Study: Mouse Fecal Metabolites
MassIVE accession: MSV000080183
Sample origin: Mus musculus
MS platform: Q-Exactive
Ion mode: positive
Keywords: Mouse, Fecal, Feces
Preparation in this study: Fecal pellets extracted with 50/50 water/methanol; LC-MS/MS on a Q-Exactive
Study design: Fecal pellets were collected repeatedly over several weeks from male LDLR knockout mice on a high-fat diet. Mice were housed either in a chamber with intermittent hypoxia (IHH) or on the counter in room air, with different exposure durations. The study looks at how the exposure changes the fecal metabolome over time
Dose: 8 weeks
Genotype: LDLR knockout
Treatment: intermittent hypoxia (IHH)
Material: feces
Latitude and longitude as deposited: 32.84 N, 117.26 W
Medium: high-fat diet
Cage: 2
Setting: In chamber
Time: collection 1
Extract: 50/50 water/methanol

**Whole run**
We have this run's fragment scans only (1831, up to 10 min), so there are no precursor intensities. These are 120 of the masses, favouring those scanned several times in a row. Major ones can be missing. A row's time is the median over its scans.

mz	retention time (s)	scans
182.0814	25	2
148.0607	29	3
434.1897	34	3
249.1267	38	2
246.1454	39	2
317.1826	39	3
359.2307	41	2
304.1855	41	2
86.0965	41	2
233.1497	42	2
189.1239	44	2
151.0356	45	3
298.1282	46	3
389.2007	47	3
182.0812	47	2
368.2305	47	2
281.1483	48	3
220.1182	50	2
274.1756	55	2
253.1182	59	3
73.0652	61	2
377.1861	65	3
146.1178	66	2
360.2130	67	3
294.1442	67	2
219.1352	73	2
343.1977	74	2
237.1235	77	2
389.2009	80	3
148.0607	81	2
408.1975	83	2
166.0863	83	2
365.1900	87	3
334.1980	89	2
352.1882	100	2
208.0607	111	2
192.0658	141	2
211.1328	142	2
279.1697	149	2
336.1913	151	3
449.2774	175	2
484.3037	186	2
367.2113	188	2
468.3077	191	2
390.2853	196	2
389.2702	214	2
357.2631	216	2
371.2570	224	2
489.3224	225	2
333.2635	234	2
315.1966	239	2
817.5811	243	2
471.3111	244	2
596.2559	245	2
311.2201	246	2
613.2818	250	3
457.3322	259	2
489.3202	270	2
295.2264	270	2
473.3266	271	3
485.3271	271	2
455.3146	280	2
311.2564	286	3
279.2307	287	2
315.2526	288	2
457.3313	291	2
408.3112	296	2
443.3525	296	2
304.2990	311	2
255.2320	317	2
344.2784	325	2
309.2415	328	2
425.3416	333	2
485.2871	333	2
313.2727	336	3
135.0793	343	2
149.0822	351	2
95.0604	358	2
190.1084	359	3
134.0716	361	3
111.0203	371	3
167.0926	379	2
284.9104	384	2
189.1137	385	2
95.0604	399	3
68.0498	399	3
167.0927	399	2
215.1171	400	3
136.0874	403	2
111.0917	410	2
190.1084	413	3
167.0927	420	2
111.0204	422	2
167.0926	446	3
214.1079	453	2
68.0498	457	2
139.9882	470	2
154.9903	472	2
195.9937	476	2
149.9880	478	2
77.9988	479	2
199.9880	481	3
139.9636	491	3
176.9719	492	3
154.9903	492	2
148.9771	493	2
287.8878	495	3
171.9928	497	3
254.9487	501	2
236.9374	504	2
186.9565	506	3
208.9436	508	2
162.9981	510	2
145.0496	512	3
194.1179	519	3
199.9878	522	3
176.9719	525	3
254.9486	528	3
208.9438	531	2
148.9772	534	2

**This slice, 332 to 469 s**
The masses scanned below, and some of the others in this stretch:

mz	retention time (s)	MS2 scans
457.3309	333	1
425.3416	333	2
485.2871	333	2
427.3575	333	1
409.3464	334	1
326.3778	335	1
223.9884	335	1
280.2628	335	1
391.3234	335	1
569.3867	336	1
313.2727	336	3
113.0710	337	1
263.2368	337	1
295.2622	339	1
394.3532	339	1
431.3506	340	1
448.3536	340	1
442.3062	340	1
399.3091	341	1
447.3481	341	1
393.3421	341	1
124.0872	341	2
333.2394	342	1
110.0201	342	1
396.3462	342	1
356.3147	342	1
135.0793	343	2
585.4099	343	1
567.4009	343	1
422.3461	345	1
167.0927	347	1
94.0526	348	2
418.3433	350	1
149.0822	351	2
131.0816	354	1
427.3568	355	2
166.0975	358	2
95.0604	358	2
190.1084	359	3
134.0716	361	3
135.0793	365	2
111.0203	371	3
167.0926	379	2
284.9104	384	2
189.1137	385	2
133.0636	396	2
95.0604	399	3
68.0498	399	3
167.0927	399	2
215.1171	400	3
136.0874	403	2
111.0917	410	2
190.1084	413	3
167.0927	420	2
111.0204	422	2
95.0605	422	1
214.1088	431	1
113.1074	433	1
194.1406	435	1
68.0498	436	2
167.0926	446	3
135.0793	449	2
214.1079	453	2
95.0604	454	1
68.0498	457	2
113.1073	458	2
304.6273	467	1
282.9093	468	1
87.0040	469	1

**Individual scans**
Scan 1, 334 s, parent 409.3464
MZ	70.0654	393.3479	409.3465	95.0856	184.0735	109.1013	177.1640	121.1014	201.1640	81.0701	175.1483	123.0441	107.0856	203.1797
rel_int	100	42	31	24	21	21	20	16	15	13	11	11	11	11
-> By mass alone: 109.1013 C8H13+, 107.0856 C8H11+, 95.0856 C7H11+, 81.0701 C6H9+, 70.0654 C4H8N+. Possible markers: 70.0654 (proline immonium).

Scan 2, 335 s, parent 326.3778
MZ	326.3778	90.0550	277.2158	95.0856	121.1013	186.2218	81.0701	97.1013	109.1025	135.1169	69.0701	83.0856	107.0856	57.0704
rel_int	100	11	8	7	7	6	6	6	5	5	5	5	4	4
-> Tentative composition C22H48N+. A better scan would help confirm this.

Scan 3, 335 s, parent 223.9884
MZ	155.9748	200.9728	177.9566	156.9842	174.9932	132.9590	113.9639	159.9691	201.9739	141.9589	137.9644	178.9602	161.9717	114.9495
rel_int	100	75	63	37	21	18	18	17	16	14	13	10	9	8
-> Reads as inorganic or metal-containing ion.

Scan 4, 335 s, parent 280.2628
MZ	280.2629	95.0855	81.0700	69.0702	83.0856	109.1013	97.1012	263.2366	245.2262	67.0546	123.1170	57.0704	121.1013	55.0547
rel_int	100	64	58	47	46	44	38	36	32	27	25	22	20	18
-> Tentatively the lipid FA 18:2 amide (C18H33NO, [M+H]+).
Fragment ions: m/z 280.2629 C18H34NO+ (precursor) | m/z 263.2366 C18H31O+ | m/z 245.2262 C18H29+ | m/z 123.1170 C9H15+ | m/z 109.1013 C8H13+ | m/z 97.1012 C7H13+ | m/z 95.0855 C7H11+ | m/z 83.0856 C6H11+ | m/z 81.0700 C6H9+ | m/z 69.0702 C5H9+ | m/z 67.0546 C5H7+ | m/z 57.0704 C4H9+ | m/z 55.0547 C4H7+

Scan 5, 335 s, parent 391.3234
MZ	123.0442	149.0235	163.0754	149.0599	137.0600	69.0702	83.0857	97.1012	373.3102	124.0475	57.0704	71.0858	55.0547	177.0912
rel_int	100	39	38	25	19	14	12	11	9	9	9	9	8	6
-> Tentative composition C25H43O3+.
Fragment ions: m/z 373.3102 C25H41O2+ | m/z 177.0912 C11H13O2+ | m/z 163.0754 C10H11O2+ | m/z 149.0599 C9H9O2+ | m/z 137.0600 C8H9O2+ | m/z 123.0442 C7H7O2+ | m/z 97.1012 C7H13+ | m/z 83.0857 C6H11+ | m/z 71.0858 C5H11+ | m/z 69.0702 C5H9+ | m/z 57.0704 C4H9+ | m/z 55.0547 C4H7+

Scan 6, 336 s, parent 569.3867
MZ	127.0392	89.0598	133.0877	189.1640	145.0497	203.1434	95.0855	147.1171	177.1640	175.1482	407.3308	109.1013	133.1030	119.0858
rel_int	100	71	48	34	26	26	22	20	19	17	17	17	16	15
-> Tentative composition C35H53O6+.
Fragment ions: m/z 407.3308 C29H43O+ | m/z 203.1434 C14H19O+ | m/z 189.1640 C14H21+ | m/z 177.1640 C13H21+ | m/z 175.1482 C13H19+ | m/z 147.1171 C11H15+ | m/z 145.0497 C6H9O4+ | m/z 127.0392 C6H7O3+ | m/z 119.0858 C9H11+ | m/z 109.1013 C8H13+ | m/z 95.0855 C7H11+

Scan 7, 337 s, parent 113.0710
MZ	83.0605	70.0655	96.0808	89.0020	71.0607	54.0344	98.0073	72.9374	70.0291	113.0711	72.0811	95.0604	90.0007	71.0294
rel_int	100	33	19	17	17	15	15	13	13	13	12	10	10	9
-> C5H9N2O+; most likely C5H8N2O as [M+H]+. No structure assigned.
Fragment ions: m/z 113.0711 C5H9N2O+ (precursor) | m/z 95.0604 C5H7N2+ | m/z 83.0605 C4H7N2+ | m/z 71.0607 C3H7N2+ | m/z 70.0655 C4H8N+ | m/z 70.0291 C3H4NO+ | m/z 54.0344 C3H4N+

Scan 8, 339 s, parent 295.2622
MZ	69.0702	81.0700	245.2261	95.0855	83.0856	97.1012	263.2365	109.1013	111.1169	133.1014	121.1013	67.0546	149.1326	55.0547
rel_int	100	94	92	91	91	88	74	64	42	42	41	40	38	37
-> Tentatively the lipid FA 18:1;O methyl ester (C19H36O3, [M+H-H2O]+).
Fragment ions: m/z 263.2365 C18H31O+ | m/z 245.2261 C18H29+ | m/z 149.1326 C11H17+ | m/z 133.1014 C10H13+ | m/z 111.1169 C8H15+ | m/z 109.1013 C8H13+ | m/z 97.1012 C7H13+ | m/z 95.0855 C7H11+ | m/z 83.0856 C6H11+ | m/z 81.0700 C6H9+ | m/z 69.0702 C5H9+ | m/z 67.0546 C5H7+ | m/z 55.0547 C4H7+

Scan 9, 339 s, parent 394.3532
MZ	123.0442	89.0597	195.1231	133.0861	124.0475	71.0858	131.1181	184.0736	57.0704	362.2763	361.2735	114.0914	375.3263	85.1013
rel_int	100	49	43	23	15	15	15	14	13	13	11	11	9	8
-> The ion is C21H48NO5+. A better scan would help confirm this.

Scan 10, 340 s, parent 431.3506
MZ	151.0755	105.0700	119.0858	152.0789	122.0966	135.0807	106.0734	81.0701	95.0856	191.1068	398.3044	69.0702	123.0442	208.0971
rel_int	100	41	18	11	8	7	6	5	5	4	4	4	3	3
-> The ion is C28H47O3+. A better scan would help confirm this.
Fragment ions: m/z 191.1068 C12H15O2+ | m/z 151.0755 C9H11O2+ | m/z 135.0807 C9H11O+ | m/z 119.0858 C9H11+ | m/z 105.0700 C8H9+ | m/z 95.0856 C7H11+ | m/z 81.0701 C6H9+

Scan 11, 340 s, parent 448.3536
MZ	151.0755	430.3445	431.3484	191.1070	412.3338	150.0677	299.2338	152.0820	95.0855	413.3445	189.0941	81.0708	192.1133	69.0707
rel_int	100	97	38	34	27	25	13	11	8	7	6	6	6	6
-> Tentative composition C28H47O4+. The selected precursor is its M+1 isotope peak.

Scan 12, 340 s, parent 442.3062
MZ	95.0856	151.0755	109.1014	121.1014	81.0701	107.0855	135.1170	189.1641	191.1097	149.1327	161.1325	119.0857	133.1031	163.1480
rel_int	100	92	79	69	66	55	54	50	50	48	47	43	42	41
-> By mass alone: 163.1480 C12H19+, 161.1325 C12H17+, 149.1327 C11H17+, 135.1170 C10H15+, 119.0857 C9H11+, 109.1014 C8H13+, 107.0855 C8H11+, 95.0856 C7H11+, 81.0701 C6H9+. Formula candidates: C26H40N3O3+ 0.21.

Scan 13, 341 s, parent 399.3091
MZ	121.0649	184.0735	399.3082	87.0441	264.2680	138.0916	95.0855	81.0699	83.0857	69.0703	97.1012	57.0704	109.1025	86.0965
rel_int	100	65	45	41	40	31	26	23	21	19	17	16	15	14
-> By mass alone: 109.1025 C8H13+, 97.1012 C7H13+, 95.0855 C7H11+, 87.0441 C4H7O2+, 86.0965 C5H12N+, 83.0857 C6H11+, 81.0699 C6H9+, 69.0703 C5H9+, 57.0704 C4H9+.

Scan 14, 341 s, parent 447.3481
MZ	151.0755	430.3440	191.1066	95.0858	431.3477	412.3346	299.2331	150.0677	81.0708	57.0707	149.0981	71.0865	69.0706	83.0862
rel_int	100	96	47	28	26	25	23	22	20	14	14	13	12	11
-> Formula candidates: C28H47O4+ 0.58. Assuming C28H47O4+: fragments: 191.1066 C12H15O2+, 151.0755 C9H11O2+, 95.0858 C7H11+, 83.0862 C6H11+, 81.0708 C6H9+, 71.0865 C5H11+, 69.0706 C5H9+, 57.0707 C4H9+.

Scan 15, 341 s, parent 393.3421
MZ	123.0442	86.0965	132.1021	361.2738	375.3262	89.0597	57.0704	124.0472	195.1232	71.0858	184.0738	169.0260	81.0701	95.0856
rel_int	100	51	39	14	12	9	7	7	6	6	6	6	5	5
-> By mass alone: 89.0597 C4H9O2+, 86.0965 C5H12N+, 71.0858 C5H11+, 57.0704 C4H9+.

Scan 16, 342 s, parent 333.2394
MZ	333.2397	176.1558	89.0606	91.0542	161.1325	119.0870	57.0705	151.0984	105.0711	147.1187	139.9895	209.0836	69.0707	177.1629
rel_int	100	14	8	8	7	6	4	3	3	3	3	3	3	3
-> C19H34NaO3+; most likely C19H34O3 as [M+Na]+. No structure assigned. A better scan would help confirm this.
Fragment ions: m/z 333.2397 C19H34NaO3+ (precursor) | m/z 161.1325 C12H17+ | m/z 105.0711 C8H9+ | m/z 91.0542 C7H7+ | m/z 69.0707 C5H9+ | m/z 57.0705 C4H9+

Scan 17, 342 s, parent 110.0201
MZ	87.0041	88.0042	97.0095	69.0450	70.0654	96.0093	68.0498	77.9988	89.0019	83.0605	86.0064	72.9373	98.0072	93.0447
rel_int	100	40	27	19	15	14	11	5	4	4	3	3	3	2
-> Reads as inorganic or metal-containing ion. A better scan would help confirm this.

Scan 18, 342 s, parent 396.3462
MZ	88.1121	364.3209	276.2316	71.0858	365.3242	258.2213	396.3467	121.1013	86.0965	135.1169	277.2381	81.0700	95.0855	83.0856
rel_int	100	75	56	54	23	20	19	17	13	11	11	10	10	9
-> Mass differences fit CH4O to 364.3209. Formula candidates: C24H46NO3+ 0.51. The first would be C24H45NO3 as [M+H]+. Assuming C24H46NO3+: fragments: 364.3209 C23H42NO2+, 135.1169 C10H15+, 95.0855 C7H11+, 88.1121 C5H14N+, 86.0965 C5H12N+, 83.0856 C6H11+, 81.0700 C6H9+, 71.0858 C5H11+.

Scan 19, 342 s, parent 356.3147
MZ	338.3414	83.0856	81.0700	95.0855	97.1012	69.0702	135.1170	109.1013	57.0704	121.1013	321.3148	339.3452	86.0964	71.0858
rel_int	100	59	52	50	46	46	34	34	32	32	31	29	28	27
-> C21H42NO3+; most likely C21H41NO3 as [M+H]+. No structure assigned.
Fragment ions: m/z 135.1170 C10H15+ | m/z 109.1013 C8H13+ | m/z 97.1012 C7H13+ | m/z 95.0855 C7H11+ | m/z 86.0964 C5H12N+ | m/z 83.0856 C6H11+ | m/z 81.0700 C6H9+ | m/z 71.0858 C5H11+ | m/z 69.0702 C5H9+ | m/z 57.0704 C4H9+

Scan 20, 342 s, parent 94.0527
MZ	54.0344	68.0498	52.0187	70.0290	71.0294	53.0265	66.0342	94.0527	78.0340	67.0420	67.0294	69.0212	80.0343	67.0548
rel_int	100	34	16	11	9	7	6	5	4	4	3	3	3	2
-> By mass alone: 66.0342 C4H4N+, 54.0344 C3H4N+, 52.0187 C3H2N+.

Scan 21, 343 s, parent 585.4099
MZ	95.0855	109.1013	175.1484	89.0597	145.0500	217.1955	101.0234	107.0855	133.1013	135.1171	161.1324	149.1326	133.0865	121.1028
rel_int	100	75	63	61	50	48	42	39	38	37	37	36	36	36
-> By mass alone: 161.1324 C12H17+, 149.1326 C11H17+, 135.1171 C10H15+, 133.1013 C10H13+, 109.1013 C8H13+, 107.0855 C8H11+, 101.0234 C4H5O3+, 95.0855 C7H11+, 89.0597 C4H9O2+. Possible markers: 89.0597 (polyethylene glycol unit). Formula candidates: C31H57N2O8+ 0.15.

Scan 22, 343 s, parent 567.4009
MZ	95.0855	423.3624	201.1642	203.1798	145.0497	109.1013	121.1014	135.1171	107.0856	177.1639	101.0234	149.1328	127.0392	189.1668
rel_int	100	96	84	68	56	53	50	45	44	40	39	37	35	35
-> By mass alone: 149.1328 C11H17+, 135.1171 C10H15+, 109.1013 C8H13+, 107.0856 C8H11+, 101.0234 C4H5O3+, 95.0855 C7H11+. Formula candidates: C31H55N2O7+ 0.25.

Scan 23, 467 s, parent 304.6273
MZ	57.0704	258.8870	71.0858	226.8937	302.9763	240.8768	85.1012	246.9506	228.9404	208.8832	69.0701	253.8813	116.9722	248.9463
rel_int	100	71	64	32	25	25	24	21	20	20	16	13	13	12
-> By mass alone: 85.1012 C6H13+, 71.0858 C5H11+, 69.0701 C5H9+, 57.0704 C4H9+.

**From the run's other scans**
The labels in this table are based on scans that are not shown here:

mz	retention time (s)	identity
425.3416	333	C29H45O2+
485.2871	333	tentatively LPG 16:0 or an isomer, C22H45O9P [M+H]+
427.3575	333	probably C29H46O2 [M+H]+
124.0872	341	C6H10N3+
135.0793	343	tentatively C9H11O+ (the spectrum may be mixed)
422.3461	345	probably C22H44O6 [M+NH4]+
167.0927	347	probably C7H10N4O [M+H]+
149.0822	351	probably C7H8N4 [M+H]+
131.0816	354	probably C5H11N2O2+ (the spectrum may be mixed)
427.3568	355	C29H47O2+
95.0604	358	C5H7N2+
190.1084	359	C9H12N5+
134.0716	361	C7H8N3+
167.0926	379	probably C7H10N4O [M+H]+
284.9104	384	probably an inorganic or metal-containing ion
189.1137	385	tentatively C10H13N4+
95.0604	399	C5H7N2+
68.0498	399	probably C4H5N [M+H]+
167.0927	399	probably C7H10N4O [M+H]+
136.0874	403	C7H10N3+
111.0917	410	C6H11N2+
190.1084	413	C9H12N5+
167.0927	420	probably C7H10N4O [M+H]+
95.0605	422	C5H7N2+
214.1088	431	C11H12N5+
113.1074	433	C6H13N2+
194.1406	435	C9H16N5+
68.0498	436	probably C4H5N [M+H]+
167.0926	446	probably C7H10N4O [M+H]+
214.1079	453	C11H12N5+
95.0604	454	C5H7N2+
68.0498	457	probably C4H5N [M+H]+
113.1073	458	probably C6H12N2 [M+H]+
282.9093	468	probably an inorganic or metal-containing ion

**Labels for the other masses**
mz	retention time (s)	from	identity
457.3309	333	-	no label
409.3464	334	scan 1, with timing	probably [M+H-H2O]+ of the molecule that gives 427.3575 (C29H46O2)
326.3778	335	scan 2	tentatively C22H48N+
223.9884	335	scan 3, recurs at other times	probably an inorganic or metal-containing ion (perhaps background, or a peak's tail)
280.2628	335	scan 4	tentatively FA 18:2 amide, C18H33NO [M+H]+
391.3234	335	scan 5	tentatively C25H43O3+
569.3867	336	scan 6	tentatively C35H53O6+
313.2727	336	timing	probably [M+H]+ of the molecule that gives 295.2622 (tentatively FA 18:1;O methyl ester)
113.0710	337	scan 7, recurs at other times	probably C5H8N2O [M+H]+ (perhaps background, or a peak's tail)
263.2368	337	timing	probably [M+H-NH3]+ of the molecule that gives 280.2628 (tentatively FA 18:2 amide)
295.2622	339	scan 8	tentatively FA 18:1;O methyl ester, C19H36O3 [M+H-H2O]+
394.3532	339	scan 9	probably C21H48NO5+
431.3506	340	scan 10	probably C28H47O3+
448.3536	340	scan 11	perhaps an isotope peak of C28H47O4+
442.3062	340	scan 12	no label
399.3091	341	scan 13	no label
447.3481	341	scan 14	no label
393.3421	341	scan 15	no label
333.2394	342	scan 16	probably C19H34O3 [M+Na]+
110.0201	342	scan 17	probably an inorganic or metal-containing ion
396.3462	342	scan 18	no label
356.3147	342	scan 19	probably C21H41NO3 [M+H]+
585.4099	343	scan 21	no label
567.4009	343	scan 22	no label
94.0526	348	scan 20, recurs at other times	no label (perhaps background, or a peak's tail)
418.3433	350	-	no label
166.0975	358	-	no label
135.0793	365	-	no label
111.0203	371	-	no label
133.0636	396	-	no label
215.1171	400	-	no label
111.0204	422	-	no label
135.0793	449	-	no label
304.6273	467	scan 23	no label
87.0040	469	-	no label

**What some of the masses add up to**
- At 333 s, 2 masses probably come from one molecule, C29H46O2: 427.3575 [M+H]+ and 409.3464 [M+H-H2O]+.
- At 335 s, 2 masses probably come from one molecule, tentatively FA 18:2 amide (C18H33NO): 280.2628 [M+H]+ and 263.2368 [M+H-NH3]+.
- At 339 s, 2 masses probably come from one molecule, tentatively FA 18:1;O methyl ester (C19H36O3): 295.2622 [M+H-H2O]+ and 313.2727 [M+H]+.